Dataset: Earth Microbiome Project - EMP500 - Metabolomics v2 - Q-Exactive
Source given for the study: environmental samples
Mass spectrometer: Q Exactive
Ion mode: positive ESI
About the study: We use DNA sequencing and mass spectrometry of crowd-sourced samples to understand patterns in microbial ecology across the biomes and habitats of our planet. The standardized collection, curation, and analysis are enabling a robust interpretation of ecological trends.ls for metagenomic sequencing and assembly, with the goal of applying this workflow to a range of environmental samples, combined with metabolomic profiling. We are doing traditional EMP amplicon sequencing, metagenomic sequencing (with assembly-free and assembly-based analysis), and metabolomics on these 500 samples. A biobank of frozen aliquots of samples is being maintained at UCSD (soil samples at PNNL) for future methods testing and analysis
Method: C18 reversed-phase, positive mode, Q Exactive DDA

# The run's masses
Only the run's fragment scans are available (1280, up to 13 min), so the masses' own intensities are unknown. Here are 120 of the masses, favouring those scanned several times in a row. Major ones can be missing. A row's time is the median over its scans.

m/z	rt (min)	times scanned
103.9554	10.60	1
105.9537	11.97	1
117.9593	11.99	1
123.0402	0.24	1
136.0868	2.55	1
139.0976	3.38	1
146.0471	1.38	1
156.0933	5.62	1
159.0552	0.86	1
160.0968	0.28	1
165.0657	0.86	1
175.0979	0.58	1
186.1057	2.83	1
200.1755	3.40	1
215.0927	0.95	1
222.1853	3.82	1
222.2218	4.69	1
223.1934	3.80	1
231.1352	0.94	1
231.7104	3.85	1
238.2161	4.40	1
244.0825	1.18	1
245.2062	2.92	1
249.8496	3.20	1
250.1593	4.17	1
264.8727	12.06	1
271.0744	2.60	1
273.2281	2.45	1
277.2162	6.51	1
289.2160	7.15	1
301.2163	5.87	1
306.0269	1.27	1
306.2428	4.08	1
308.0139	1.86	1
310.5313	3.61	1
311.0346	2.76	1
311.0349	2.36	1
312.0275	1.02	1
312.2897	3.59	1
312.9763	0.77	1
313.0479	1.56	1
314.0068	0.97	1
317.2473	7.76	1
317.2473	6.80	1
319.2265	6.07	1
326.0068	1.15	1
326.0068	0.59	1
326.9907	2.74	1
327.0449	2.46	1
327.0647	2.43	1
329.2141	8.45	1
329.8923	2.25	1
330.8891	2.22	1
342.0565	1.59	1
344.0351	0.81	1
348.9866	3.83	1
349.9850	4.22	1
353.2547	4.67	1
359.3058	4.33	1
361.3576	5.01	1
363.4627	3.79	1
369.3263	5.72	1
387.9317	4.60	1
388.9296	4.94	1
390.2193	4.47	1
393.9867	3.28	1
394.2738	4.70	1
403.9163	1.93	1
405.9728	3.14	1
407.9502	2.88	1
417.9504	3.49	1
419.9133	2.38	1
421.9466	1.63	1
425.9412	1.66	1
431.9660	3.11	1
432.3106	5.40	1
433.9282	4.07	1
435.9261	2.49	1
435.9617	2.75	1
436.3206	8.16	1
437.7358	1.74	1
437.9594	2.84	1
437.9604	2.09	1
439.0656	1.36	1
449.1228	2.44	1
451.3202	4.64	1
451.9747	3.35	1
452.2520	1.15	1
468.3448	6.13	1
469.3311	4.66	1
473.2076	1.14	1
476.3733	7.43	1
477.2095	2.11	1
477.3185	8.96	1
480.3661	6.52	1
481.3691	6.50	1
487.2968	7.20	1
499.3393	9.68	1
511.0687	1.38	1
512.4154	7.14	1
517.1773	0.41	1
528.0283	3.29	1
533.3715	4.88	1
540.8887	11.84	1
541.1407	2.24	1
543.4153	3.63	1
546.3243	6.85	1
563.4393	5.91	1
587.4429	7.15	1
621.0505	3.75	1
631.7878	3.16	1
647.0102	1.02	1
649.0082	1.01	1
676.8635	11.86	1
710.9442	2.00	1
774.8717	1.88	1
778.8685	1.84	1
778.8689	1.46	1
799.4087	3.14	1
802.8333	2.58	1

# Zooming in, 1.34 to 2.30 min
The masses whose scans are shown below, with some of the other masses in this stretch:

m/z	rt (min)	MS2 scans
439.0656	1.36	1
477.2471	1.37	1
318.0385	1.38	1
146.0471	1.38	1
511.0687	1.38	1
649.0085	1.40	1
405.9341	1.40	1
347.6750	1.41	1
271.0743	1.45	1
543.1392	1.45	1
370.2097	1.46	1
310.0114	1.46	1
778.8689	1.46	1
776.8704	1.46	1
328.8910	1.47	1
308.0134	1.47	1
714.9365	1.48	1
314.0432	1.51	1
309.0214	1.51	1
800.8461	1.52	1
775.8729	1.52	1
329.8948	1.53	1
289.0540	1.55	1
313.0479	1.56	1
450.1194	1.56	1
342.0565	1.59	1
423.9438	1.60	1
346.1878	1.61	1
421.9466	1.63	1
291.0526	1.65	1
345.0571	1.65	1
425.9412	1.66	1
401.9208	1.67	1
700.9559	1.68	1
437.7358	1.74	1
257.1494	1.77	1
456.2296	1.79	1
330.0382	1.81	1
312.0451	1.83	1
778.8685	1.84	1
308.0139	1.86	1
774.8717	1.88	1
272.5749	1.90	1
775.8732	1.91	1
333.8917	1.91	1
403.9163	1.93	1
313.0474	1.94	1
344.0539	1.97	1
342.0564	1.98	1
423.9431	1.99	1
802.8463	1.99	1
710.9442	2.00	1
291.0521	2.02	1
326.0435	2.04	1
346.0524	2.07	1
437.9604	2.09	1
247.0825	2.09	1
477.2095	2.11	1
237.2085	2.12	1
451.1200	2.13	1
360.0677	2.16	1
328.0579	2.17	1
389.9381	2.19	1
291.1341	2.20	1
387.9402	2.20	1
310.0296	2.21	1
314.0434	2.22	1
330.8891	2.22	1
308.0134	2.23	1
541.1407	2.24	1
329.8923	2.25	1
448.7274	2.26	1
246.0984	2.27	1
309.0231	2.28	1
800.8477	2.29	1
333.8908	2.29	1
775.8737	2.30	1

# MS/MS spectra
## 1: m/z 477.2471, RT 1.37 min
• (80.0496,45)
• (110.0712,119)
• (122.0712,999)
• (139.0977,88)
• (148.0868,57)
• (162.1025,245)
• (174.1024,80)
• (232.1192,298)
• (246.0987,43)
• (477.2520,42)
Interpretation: Low-mass fragments fit 174.1024 C10H12N3+, 162.1025 C9H12N3+, 148.0868 C8H10N3+, 139.0977 C6H11N4+, 122.0712 C6H8N3+, 110.0712 C5H8N3+.

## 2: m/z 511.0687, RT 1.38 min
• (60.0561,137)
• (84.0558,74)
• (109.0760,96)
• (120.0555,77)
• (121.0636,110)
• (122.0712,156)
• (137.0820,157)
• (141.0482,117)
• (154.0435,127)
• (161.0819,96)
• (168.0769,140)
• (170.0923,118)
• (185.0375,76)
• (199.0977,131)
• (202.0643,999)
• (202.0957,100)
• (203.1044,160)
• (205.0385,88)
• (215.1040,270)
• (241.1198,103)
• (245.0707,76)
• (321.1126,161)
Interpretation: Low-mass fragments fit 170.0923 C7H12N3O2+, 168.0769 C7H10N3O2+, 161.0819 C8H9N4+, 137.0820 C6H9N4+, 122.0712 C6H8N3+, 120.0555 C6H6N3+, 109.0760 C6H9N2+, 84.0558 C3H6N3+.

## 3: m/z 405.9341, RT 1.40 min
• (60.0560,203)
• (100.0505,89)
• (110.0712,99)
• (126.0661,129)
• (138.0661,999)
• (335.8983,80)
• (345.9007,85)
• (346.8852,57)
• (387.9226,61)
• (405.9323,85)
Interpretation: Low-mass fragments fit 138.0661 C6H8N3O+, 126.0661 C5H8N3O+, 110.0712 C5H8N3+, 100.0505 C3H6N3O+.

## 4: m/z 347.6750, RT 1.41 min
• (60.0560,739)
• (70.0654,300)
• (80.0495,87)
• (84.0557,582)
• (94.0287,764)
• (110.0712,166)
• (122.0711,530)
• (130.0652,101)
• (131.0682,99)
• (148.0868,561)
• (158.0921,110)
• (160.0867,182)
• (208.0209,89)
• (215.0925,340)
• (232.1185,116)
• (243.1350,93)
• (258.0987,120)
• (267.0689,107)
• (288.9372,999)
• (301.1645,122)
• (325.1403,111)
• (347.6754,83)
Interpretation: Low-mass fragments fit 130.0652 C9H8N+, 122.0711 C6H8N3+, 110.0712 C5H8N3+, 94.0287 C5H4NO+, 84.0557 C3H6N3+, 80.0495 C5H6N+, 70.0654 C4H8N+. Often a marker: 110.0712 (histidine immonium), 70.0654 (proline immonium); isomers are possible.

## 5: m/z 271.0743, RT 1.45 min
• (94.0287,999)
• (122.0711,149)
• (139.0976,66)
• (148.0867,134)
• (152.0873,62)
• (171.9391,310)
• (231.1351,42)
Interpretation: Low-mass fragments fit 94.0287 C5H4NO+.

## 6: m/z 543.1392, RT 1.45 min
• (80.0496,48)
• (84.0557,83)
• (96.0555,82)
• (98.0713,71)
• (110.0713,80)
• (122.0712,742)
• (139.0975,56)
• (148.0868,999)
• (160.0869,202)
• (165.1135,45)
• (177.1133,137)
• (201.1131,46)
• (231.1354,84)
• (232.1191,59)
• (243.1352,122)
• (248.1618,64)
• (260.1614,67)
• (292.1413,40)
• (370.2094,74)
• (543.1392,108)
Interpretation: Best ion formula, uncertain: C22H26BrN10O2+. What was isolated is the M+2 isotope of that ion.

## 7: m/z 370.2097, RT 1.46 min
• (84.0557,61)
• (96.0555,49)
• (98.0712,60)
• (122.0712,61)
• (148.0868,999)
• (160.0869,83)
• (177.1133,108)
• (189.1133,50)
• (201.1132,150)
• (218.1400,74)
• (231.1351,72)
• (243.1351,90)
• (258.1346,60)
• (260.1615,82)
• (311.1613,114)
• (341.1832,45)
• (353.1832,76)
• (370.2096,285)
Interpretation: Likely formula C17H23N9O ([M+H]+, ion C17H24N9O+). Class: Carboxylic acids and derivatives.
Assigned peaks: 84.0557 C3H6N3+; 96.0555 C4H6N3+; 98.0712 C4H8N3+; 122.0712 C6H8N3+; 148.0868 C8H10N3+; 160.0869 C9H10N3+; 189.1133 C10H13N4+; 201.1132 C11H13N4+; 218.1400 C11H16N5+; 231.1351 C11H15N6+; 243.1351 C12H15N6+; 258.1346 C13H16N5O+; 260.1615 C12H18N7+; 311.1613 C16H19N6O+; 341.1832 C16H21N8O+; 353.1832 C17H21N8O+; 370.2096 C17H24N9O+ (precursor)

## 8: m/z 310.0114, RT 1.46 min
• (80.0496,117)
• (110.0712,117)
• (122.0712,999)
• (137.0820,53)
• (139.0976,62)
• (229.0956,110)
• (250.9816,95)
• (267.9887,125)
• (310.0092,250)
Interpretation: Best ion formula, uncertain: C11H11BrN5O+. What was isolated is the M+2 isotope of that ion.

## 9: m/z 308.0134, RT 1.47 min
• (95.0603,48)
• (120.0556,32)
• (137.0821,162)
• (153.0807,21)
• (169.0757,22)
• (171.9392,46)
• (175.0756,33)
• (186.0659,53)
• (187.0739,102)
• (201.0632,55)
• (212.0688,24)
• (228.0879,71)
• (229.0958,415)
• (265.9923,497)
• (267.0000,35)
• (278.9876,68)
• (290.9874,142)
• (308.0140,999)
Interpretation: Likely formula C11H10BrN5O ([M+H]+, ion C11H11BrN5O+).
Assigned peaks: 95.0603 C5H7N2+; 120.0556 C6H6N3+; 137.0821 C6H9N4+; 171.9392 C5H3BrNO+; 186.0659 C10H8N3O+; 187.0739 C10H9N3O+•; 228.0879 C11H10N5O+; 229.0958 C11H11N5O+•; 265.9923 C10H9BrN3O+; 278.9876 C10H8BrN4O+; 290.9874 C11H8BrN4O+; 308.0140 C11H11BrN5O+ (precursor)

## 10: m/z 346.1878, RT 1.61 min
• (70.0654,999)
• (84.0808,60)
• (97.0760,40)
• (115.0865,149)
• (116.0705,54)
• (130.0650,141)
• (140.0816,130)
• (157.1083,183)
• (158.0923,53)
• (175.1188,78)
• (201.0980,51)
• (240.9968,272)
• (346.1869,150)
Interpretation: Ranked ion formulas (unconfirmed): C17H24N5O3+ 0.59. Top candidate: [M+H]+ of C17H23N5O3. Under C17H24N5O3+: fragments: 201.0980 C7H13N4O3+, 175.1188 C6H15N4O2+, 158.0923 C6H12N3O2+, 157.1083 C6H13N4O+, 140.0816 C6H10N3O+, 130.0650 C9H8N+, 116.0705 C5H10NO2+, 115.0865 C5H11N2O+, 97.0760 C5H9N2+, 84.0808 C5H10N+, 70.0654 C4H8N+.

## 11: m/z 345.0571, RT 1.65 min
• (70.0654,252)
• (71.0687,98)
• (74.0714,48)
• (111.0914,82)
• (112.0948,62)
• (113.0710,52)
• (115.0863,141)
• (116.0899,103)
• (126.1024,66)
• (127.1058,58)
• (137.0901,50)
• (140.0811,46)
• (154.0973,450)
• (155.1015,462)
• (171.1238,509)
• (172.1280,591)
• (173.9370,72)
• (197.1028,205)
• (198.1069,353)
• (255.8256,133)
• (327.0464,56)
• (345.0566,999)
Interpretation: Low-mass fragments fit 126.1024 C6H12N3+, 115.0863 C5H11N2O+, 113.0710 C5H9N2O+, 111.0914 C6H11N2+, 74.0714 C2H8N3+, 70.0654 C4H8N+. Often a marker: 70.0654 (proline immonium); isomers are possible.

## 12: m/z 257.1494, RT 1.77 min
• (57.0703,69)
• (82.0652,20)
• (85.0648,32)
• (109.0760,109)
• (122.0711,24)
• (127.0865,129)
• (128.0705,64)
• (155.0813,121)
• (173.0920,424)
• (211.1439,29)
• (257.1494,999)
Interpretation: Likely formula C12H20N2O4 ([M+H]+, ion C12H21N2O4+).
Assigned peaks: 57.0703 C4H9+; 82.0652 C5H8N+; 85.0648 C5H9O+; 109.0760 C6H9N2+; 127.0865 C6H11N2O+; 128.0705 C6H10NO2+; 155.0813 C7H11N2O2+; 173.0920 C7H13N2O3+; 211.1439 C11H19N2O2+; 257.1494 C12H21N2O4+ (precursor)

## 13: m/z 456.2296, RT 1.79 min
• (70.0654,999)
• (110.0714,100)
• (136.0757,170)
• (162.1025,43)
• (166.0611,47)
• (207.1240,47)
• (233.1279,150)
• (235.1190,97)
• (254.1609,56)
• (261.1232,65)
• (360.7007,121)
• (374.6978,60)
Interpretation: Low-mass fragments fit 136.0757 C8H10NO+, 110.0714 C5H8N3+, 70.0654 C4H8N+. Often a marker: 136.0757 (tyrosine immonium), 70.0654 (proline immonium); isomers are possible.

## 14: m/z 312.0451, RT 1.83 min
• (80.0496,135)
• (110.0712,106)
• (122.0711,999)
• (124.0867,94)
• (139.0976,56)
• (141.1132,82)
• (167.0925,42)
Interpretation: Likely formula C11H14BrN5O ([M+H]+, ion C11H15BrN5O+).
Assigned peaks: 80.0496 C5H6N+; 110.0712 C5H8N3+; 122.0711 C6H8N3+; 124.0867 C6H10N3+; 139.0976 C6H11N4+; 141.1132 C6H13N4+; 167.0925 C7H11N4O+

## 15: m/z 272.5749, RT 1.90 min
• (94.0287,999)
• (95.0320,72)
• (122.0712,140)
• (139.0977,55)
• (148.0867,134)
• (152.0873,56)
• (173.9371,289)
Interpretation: Unknown.

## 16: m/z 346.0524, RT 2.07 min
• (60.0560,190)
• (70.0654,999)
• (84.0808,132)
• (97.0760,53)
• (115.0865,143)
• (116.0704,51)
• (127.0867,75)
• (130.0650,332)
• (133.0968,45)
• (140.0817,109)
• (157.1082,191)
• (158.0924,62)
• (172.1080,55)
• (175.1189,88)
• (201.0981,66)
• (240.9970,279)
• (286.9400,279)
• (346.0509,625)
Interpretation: Ranked ion formulas (unconfirmed): C12H16N3O5S2+ 0.39. Low-mass fragments fit 140.0817 C6H10N3O+, 130.0650 C9H8N+, 127.0867 C6H11N2O+, 116.0704 C5H10NO2+, 115.0865 C5H11N2O+, 97.0760 C5H9N2+, 84.0808 C5H10N+, 70.0654 C4H8N+. Often a marker: 130.0650 (indole methylene), 70.0654 (proline immonium); isomers are possible.

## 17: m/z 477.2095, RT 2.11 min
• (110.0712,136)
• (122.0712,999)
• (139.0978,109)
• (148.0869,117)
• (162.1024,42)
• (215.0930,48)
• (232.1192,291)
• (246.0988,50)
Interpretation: Ranked ion formulas (unconfirmed): C21H29N6O7+ 0.10. Low-mass fragments fit 148.0869 C8H10N3+, 139.0978 C6H11N4+, 122.0712 C6H8N3+, 110.0712 C5H8N3+.

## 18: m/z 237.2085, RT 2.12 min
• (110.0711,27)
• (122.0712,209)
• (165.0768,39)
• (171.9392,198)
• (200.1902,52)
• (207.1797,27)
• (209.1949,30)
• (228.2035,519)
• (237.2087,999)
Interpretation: Low-mass fragments fit 122.0712 C6H8N3+, 110.0711 C5H8N3+.

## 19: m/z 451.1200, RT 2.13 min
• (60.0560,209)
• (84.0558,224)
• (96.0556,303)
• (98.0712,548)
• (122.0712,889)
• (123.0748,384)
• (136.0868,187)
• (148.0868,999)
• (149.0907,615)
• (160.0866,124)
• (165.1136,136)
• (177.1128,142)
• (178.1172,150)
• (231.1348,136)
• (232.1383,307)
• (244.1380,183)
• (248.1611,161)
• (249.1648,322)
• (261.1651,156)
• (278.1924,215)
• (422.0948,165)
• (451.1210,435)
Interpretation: Low-mass fragments fit 165.1136 C8H13N4+, 160.0866 C9H10N3+, 148.0868 C8H10N3+, 136.0868 C7H10N3+, 122.0712 C6H8N3+, 98.0712 C4H8N3+, 96.0556 C4H6N3+, 84.0558 C3H6N3+.

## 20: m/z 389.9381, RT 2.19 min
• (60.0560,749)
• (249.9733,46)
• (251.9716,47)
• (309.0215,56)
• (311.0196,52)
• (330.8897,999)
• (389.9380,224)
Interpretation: Ranked ion formulas (unconfirmed): C11H9BrN3O6S+ 0.08.

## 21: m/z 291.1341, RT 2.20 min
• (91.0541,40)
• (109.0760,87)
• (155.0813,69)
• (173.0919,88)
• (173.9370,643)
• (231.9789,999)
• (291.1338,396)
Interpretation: Best ion formula, uncertain: C15H19N2O4+. This ion alone may not settle the call. Some main peaks are unassigned, so the spectrum may be mixed.

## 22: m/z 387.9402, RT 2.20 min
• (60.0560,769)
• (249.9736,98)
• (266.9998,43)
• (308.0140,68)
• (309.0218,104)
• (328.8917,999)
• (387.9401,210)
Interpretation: Likely formula C11H11Br2N5O ([M+H]+, ion C11H12Br2N5O+).
Assigned peaks: 308.0140 C11H11BrN5O+; 309.0218 C11H12BrN5O+•; 328.8917 C10H7Br2N2O+; 387.9401 C11H12Br2N5O+ (precursor)
Possible structures for C11H11Br2N5O [M+H]+ (probability): cylindradine A, NC1=NC2c3[nH]c(Br)c(Br)c3C(=O)N3CCCC23N1 (0.17); Dibromoisophakellin, N=C1NC2c3c([nH]c(Br)c3Br)C(=O)N3CCCC23N1 (0.13); Dibromophakellin - CASMI2016 Category 1 - Challenge 6, NC1=NC2n3c(cc(Br)c3Br)C(=O)N3CCCC23N1 (0.06); other (0.64)

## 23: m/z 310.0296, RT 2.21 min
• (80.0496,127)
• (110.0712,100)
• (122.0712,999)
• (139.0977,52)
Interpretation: Level 2: N-[3-(2-amino-1H-imidazol-5-yl)prop-2-enyl]-4-bromo-1H-pyrrole-2-carboxamide | C11H12BrN5O | [M+H]+ | Nc1nc(C=CCNC(=O)c2cc(Br)c[nH]2)c[nH]1.
Assigned peaks: 80.0496 C5H6N+; 110.0712 C5H8N3+ from *C=Cc1c[nH]c(N)n1; 122.0712 C6H8N3+ from *CC=Cc1c[nH]c(N)n1; 139.0977 C6H11N4+ from *NCC=Cc1c[nH]c(N)n1

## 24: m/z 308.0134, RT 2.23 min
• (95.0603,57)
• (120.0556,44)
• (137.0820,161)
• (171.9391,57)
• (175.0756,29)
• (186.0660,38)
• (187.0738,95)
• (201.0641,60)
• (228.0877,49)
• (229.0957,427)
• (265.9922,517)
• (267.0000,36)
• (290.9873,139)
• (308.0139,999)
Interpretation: Likely formula C11H10BrN5O ([M+H]+, ion C11H11BrN5O+).
Assigned peaks: 95.0603 C5H7N2+; 120.0556 C6H6N3+; 137.0820 C6H9N4+; 171.9391 C5H3BrNO+; 186.0660 C10H8N3O+; 187.0738 C10H9N3O+•; 201.0641 C9H7N5O+•; 228.0877 C11H10N5O+; 229.0957 C11H11N5O+•; 265.9922 C10H9BrN3O+; 290.9873 C11H8BrN4O+; 308.0139 C11H11BrN5O+ (precursor)

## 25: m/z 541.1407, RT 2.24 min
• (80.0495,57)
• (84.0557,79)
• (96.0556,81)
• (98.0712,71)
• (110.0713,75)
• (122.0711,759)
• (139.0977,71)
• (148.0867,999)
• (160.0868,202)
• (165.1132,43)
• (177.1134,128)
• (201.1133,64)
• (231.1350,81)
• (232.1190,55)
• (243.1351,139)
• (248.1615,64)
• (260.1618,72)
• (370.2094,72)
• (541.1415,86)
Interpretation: [M+H]+ of C22H25BrN10O2; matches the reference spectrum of Nc1nc(C2C(CNC(=O)c3cc(Br)c[nH]3)C(CNC(=O)c3ccc[nH]3)C2c2cnc(N)[nH]2)c[nH]1.
Assigned peaks: 96.0556 C4H6N3+; 98.0712 C4H8N3+; 110.0713 C5H8N3+; 122.0711 C6H8N3+; 139.0977 C6H11N4+; 148.0867 C8H10N3+; 160.0868 C9H10N3+; 165.1132 C8H13N4+; 231.1350 C11H15N6+; 243.1351 C12H15N6+; 248.1615 C11H18N7+; 260.1618 C12H18N7+; 370.2094 C17H24N9O+; 541.1415 C22H26BrN10O2+ (precursor)

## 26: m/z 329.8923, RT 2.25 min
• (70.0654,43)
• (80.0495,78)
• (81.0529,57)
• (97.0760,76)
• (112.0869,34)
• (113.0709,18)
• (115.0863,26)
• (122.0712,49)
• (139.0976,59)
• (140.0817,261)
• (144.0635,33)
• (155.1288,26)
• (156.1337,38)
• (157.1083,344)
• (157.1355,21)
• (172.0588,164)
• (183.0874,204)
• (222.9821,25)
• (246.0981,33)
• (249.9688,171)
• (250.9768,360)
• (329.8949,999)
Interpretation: Low-mass fragments fit 122.0712 C6H8N3+, 115.0863 C5H11N2O+, 112.0869 C5H10N3+, 97.0760 C5H9N2+, 80.0495 C5H6N+, 70.0654 C4H8N+.

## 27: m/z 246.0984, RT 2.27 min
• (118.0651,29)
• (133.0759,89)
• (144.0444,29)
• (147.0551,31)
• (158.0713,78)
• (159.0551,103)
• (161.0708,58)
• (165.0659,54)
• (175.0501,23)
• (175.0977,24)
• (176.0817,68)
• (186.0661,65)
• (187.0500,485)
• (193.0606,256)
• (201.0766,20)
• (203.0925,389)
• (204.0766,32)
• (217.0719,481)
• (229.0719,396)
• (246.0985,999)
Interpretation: The ion is C11H12N5O2+.
Assigned peaks: 118.0651 C8H8N+; 133.0759 C8H9N2+; 144.0444 C9H6NO+; 147.0551 C8H7N2O+; 158.0713 C9H8N3+; 159.0551 C9H7N2O+; 161.0708 C9H9N2O+; 165.0659 C8H9N2O2+; 175.0501 C9H7N2O2+; 175.0977 C9H11N4+; 176.0817 C9H10N3O+; 186.0661 C10H8N3O+; 187.0500 C10H7N2O2+; 201.0766 C10H9N4O+; 203.0925 C10H11N4O+; 204.0766 C10H10N3O2+; 217.0719 C10H9N4O2+; 229.0719 C11H9N4O2+; 246.0985 C11H12N5O2+ (precursor)

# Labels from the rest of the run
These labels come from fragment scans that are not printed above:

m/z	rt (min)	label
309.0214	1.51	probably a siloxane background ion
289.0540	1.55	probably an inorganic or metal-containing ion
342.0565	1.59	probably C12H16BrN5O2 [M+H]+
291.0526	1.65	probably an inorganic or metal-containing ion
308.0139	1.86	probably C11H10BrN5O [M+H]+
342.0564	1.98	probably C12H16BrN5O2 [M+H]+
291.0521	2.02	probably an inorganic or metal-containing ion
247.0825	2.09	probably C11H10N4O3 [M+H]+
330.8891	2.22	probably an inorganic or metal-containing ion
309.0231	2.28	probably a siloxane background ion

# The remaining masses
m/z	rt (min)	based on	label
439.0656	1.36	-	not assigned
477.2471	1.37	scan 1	not assigned
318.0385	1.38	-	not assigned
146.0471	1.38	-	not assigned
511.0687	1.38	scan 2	not assigned
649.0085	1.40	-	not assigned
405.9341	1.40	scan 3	not assigned
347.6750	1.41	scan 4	not assigned
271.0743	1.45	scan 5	not assigned
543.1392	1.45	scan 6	perhaps an isotope peak of C22H26BrN10O2+
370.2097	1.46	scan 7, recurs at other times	probably C17H23N9O [M+H]+ (perhaps background, or a peak's tail)
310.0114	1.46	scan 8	perhaps an isotope peak of C11H11BrN5O+
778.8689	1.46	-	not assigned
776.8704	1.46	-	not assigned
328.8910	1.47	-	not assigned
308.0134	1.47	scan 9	probably C11H10BrN5O [M+H]+
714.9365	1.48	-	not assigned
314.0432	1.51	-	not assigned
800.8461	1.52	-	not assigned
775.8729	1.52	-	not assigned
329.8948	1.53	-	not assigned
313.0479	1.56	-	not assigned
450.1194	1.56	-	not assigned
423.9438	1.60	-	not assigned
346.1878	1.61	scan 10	not assigned
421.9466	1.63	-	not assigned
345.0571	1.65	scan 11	not assigned
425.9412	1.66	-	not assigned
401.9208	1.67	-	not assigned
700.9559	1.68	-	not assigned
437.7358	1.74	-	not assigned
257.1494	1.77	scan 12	probably C12H20N2O4 [M+H]+
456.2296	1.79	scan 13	not assigned
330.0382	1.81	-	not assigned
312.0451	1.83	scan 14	probably C11H14BrN5O [M+H]+
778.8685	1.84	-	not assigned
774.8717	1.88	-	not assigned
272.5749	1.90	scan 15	not assigned
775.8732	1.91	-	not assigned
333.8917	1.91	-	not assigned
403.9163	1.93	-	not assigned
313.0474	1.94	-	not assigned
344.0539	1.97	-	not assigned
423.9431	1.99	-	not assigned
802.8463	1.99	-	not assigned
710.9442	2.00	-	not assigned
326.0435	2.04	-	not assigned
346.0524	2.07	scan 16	not assigned
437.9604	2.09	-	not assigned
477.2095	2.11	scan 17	not assigned
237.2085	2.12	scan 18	not assigned
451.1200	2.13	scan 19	not assigned
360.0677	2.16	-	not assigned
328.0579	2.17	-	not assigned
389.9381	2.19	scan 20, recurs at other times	not assigned (perhaps background, or a peak's tail)
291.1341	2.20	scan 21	tentatively C15H19N2O4+ (the spectrum may be mixed)
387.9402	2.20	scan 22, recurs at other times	probably C11H11Br2N5O [M+H]+ (perhaps background, or a peak's tail)
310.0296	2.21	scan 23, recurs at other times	putatively N-[3-(2-amino-1H-imidazol-5-yl)prop-2-enyl]-4-bromo-1H-pyrrole-2-carboxamide, C11H12BrN5O [M+H]+ (perhaps background, or a peak's tail)
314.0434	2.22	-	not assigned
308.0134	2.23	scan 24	probably C11H10BrN5O [M+H]+
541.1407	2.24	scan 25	putatively Nc1nc(C2C(CNC(=O)c3cc(Br)c[nH]3)C(CNC(=O)c3ccc[nH]3)C2c2cnc(N)[nH]2)c[nH]1, C22H25BrN10O2 [M+H]+
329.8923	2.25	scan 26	not assigned
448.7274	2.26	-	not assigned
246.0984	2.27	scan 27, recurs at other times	C11H12N5O2+ (perhaps background, or a peak's tail)
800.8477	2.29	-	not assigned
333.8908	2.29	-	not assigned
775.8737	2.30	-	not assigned